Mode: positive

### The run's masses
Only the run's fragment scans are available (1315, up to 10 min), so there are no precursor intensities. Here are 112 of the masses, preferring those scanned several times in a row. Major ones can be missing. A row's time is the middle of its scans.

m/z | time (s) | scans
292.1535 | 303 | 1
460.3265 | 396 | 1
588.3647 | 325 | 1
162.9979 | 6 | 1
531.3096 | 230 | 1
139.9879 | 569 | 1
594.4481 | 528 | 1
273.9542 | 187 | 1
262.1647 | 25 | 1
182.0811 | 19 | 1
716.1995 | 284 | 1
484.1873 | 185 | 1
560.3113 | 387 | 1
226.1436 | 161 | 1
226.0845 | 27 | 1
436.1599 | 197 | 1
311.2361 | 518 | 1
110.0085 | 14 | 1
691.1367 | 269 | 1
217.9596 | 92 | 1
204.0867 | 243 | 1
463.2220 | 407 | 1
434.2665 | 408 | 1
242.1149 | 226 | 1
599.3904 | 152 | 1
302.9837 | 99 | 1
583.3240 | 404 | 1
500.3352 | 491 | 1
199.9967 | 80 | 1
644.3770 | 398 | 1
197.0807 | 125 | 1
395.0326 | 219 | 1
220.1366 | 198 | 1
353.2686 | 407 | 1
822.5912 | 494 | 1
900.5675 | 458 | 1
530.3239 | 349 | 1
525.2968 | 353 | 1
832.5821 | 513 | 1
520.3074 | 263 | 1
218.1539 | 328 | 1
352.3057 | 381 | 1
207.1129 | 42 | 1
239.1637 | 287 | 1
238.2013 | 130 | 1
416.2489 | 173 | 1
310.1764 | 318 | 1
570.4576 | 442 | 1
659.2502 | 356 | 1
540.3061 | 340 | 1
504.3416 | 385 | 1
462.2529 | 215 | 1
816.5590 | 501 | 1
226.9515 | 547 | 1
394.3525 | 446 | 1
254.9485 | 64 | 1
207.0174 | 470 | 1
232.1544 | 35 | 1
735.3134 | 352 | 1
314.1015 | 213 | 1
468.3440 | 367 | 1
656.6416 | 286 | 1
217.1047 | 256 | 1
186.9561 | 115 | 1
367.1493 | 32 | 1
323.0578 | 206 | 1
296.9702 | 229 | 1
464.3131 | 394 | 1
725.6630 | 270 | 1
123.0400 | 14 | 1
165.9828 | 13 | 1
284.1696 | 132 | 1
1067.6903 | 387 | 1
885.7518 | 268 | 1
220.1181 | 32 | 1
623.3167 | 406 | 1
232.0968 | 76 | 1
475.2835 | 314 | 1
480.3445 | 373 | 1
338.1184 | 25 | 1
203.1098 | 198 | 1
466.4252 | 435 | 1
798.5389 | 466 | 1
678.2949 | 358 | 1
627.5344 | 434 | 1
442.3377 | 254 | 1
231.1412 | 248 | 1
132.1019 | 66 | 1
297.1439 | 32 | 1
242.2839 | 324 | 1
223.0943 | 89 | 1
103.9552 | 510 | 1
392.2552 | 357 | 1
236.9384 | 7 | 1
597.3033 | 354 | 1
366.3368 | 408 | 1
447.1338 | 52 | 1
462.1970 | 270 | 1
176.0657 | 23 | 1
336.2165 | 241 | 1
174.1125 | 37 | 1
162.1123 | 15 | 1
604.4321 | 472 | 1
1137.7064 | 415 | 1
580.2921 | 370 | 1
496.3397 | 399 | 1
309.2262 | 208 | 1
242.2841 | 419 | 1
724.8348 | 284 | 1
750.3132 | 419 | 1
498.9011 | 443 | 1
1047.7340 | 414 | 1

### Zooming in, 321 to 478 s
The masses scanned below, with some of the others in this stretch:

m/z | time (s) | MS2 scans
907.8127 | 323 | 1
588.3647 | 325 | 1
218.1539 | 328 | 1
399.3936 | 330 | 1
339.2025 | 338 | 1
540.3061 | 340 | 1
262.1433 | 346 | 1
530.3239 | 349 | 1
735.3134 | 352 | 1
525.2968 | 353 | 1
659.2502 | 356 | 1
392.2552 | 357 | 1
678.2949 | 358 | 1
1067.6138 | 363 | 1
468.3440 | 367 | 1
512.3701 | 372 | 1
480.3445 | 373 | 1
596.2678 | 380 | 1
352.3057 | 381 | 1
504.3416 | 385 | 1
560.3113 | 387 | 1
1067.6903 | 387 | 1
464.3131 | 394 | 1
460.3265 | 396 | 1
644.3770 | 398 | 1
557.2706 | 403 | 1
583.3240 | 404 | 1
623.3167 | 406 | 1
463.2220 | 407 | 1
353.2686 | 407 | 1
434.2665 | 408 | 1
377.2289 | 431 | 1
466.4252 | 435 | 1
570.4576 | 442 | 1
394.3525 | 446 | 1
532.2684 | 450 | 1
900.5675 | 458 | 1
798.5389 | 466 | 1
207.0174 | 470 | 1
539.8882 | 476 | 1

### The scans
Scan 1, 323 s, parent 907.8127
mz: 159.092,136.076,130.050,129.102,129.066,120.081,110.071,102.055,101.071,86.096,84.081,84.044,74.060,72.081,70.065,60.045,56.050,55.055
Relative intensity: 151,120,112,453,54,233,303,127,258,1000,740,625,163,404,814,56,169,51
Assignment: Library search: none. Formula: undetermined. Fragments with one fitting formula: 159.092 C10H11N2+, 136.076 C8H10NO+, 130.050 C5H8NO3+, 129.102 C6H13N2O+, 129.066 C5H9N2O2+, 120.081 C8H10N+, 110.071 C5H8N3+, 102.055 C4H8NO2+, 101.071 C4H9N2O+, 86.096 C5H12N+, 84.081 C5H10N+, 84.044 C4H6NO+, 74.060 C3H8NO+, 72.081 C4H10N+, 70.065 C4H8N+, 60.045 C2H6NO+, 56.050 C3H6N+, 55.055 C4H7+.

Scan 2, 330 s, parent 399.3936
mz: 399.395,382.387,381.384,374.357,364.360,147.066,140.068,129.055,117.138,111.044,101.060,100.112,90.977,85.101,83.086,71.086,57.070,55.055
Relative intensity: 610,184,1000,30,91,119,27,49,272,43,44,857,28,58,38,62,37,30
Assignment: The ion is C24H51N2O2+. (p = 1.00).
Peaks: 71.086 C5H11+; 85.101 C6H13+; 100.112 C6H14N+; 101.060 C5H9O2+; 111.044 C6H7O2+; 117.138 C6H17N2+; 381.384 C24H49N2O+ (loss of H2O); 399.395 C24H51N2O2+ (precursor)

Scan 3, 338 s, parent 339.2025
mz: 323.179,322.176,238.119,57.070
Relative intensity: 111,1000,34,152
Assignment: Likely formula C16H23N3O4 ([M+NH4]+, ion C16H27N4O4+). (p = 0.78).
Chance of each structure for C16H23N3O4 [M+NH4]+: CC(C)(C)C(=O)Nc1cc(NC(=O)C(C)(C)C)cc([N+](=O)[O-])c1 (0.45); other (0.55)
Peaks: 57.070 C4H9+; 322.176 C16H24N3O4+ (loss of NH3)

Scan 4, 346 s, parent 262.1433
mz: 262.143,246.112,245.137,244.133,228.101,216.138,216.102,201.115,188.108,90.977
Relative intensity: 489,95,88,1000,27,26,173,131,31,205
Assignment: Likely formula C15H19NO3 ([M+H]+, ion C15H20NO3+). (p = 0.84).
Chance of each structure for C15H19NO3 [M+H]+: CCN(CC)c1ccc2c(C)c(CO)c(=O)oc2c1 (0.36); other (0.64)
Peaks: 201.115 C13H15NO+•; 216.102 C13H14NO2+ (loss of C2H6O); 244.133 C15H18NO2+ (loss of H2O); 246.112 C14H16NO3+ (loss of CH4); 262.143 C15H20NO3+ (precursor)

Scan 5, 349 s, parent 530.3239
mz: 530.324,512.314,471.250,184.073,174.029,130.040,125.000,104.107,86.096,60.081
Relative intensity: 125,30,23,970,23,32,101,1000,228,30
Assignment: Likely formula C27H48NO7P ([M+H]+, ion C27H49NO7P+). (p = 0.84).
Peaks: 86.096 C5H12N+; 104.107 C5H14NO+; 125.000 C2H6O4P+; 184.073 C5H15NO4P+; 530.324 C27H49NO7P+ (precursor)

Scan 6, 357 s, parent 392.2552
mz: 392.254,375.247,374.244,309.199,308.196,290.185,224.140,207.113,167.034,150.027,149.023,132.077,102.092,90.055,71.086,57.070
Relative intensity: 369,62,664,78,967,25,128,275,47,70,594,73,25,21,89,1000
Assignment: Likely formula C21H33N3O4 ([M+H]+, ion C21H34N3O4+). (p = 0.86).
Chance of each structure for C21H33N3O4 [M+H]+: CC(C)(C)C(=O)Nc1cc(NC(=O)C(C)(C)C)c(O)c(NC(=O)C(C)(C)C)c1 (in silico) (0.19); other (0.81)
Peaks: 57.070 C4H9+; 71.086 C5H11+; 132.077 C4H10N3O2+; 149.023 C8H5O3+; 167.034 C8H7O4+; 207.113 C11H15N2O2+; 224.140 C11H18N3O2+; 308.196 C16H26N3O3+ (loss of C5H8O); 374.244 C21H32N3O3+ (loss of H2O); 392.254 C21H34N3O4+ (precursor)

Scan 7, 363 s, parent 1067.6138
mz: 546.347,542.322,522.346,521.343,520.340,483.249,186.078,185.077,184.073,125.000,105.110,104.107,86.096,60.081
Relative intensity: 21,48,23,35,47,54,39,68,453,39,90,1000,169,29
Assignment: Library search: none. Formula: undetermined. Fragments with one fitting formula: 104.107 C5H14NO+, 86.096 C5H12N+.

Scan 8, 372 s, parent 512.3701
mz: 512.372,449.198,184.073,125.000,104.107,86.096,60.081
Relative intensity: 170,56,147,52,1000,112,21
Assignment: Likely formula C25H54NO7P ([M+H]+, ion C25H55NO7P+). (p = 0.96).
Chance of each structure for C25H54NO7P [M+H]+: 1-O-(2-methoxyhexadecyl)-glycerol-3-phosphocholine, CCCCCCCCCCCCCCC(COCC(O)COP(=O)([O-])OCC[N+](C)(C)C)OC (0.47); other (0.53)
Peaks: 86.096 C5H12N+; 104.107 C5H14NO+; 125.000 C2H6O4P+; 184.073 C5H15NO4P+; 512.372 C25H55NO7P+ (precursor)

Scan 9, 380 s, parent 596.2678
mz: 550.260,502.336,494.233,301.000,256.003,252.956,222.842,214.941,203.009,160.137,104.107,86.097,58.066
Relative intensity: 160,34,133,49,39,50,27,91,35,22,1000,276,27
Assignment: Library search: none. Formula: undetermined. Fragments with one fitting formula: 104.107 C5H14NO+, 86.097 C5H12N+.

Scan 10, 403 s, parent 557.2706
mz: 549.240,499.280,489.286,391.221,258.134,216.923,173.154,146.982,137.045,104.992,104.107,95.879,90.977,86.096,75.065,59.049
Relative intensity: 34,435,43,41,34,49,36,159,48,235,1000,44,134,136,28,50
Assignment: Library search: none. Formula: undetermined. Fragments with one fitting formula: 104.107 C5H14NO+, 86.096 C5H12N+, 59.049 C3H7O+.

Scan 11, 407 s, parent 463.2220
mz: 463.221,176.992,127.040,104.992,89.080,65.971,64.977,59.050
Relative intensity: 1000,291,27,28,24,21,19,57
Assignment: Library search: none. Formula: undetermined. Fragments with one fitting formula: 127.040 C6H7O3+, 59.050 C3H7O+.

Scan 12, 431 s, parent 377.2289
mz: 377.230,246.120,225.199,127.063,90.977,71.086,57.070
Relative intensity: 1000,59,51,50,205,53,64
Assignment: Tentative composition C20H34NaO5+. This ion alone may not settle the call.

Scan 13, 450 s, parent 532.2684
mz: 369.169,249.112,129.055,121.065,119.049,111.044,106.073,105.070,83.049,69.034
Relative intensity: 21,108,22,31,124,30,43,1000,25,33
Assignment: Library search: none. Tentative formulas, best first: C32H38NO6+, score 0.73; C24H42N3O8S+, score 0.17. Assuming C32H38NO6+: fragments: 249.112 C14H17O4+, 119.049 C8H7O+, 105.070 C8H9+.

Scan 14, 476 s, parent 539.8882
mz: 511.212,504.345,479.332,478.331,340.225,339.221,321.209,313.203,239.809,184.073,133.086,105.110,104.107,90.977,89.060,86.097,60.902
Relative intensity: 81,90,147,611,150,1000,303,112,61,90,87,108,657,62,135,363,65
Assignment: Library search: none. Formula: undetermined. Fragments with one fitting formula: 133.086 C6H13O3+, 104.107 C5H14NO+, 89.060 C4H9O2+, 86.097 C5H12N+.

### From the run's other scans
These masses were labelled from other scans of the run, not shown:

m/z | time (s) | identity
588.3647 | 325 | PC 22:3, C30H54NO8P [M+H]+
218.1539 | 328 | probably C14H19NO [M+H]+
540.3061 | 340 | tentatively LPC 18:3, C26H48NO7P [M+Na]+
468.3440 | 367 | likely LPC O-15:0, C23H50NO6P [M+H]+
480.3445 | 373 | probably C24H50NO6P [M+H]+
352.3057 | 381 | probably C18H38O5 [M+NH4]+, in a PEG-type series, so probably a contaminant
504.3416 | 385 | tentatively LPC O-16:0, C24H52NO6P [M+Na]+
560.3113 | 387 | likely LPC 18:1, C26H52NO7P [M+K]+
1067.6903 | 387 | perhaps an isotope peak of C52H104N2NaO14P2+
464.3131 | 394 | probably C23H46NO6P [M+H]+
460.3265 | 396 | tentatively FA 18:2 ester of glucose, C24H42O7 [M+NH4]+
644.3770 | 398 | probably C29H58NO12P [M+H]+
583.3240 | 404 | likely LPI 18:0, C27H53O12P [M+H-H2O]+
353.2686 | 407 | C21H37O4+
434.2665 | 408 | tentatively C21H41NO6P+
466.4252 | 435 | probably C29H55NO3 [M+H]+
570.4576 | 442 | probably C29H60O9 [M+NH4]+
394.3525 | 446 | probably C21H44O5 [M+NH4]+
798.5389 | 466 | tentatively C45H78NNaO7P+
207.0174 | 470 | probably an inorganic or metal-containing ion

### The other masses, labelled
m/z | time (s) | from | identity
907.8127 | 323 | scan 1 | unlabelled
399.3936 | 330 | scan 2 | C24H51N2O2+
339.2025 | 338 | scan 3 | probably C16H23N3O4 [M+NH4]+
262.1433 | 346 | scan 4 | probably C15H19NO3 [M+H]+
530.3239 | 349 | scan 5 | probably C27H48NO7P [M+H]+
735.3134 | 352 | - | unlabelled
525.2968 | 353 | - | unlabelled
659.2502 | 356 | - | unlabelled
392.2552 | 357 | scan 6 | probably C21H33N3O4 [M+H]+
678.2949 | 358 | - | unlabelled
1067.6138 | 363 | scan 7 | unlabelled
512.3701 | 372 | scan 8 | probably C25H54NO7P [M+H]+
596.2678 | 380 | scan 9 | unlabelled
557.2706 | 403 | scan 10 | unlabelled
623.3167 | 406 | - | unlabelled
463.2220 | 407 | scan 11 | unlabelled
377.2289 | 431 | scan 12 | tentatively C20H34NaO5+
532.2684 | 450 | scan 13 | unlabelled
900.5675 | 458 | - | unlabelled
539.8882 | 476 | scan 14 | unlabelled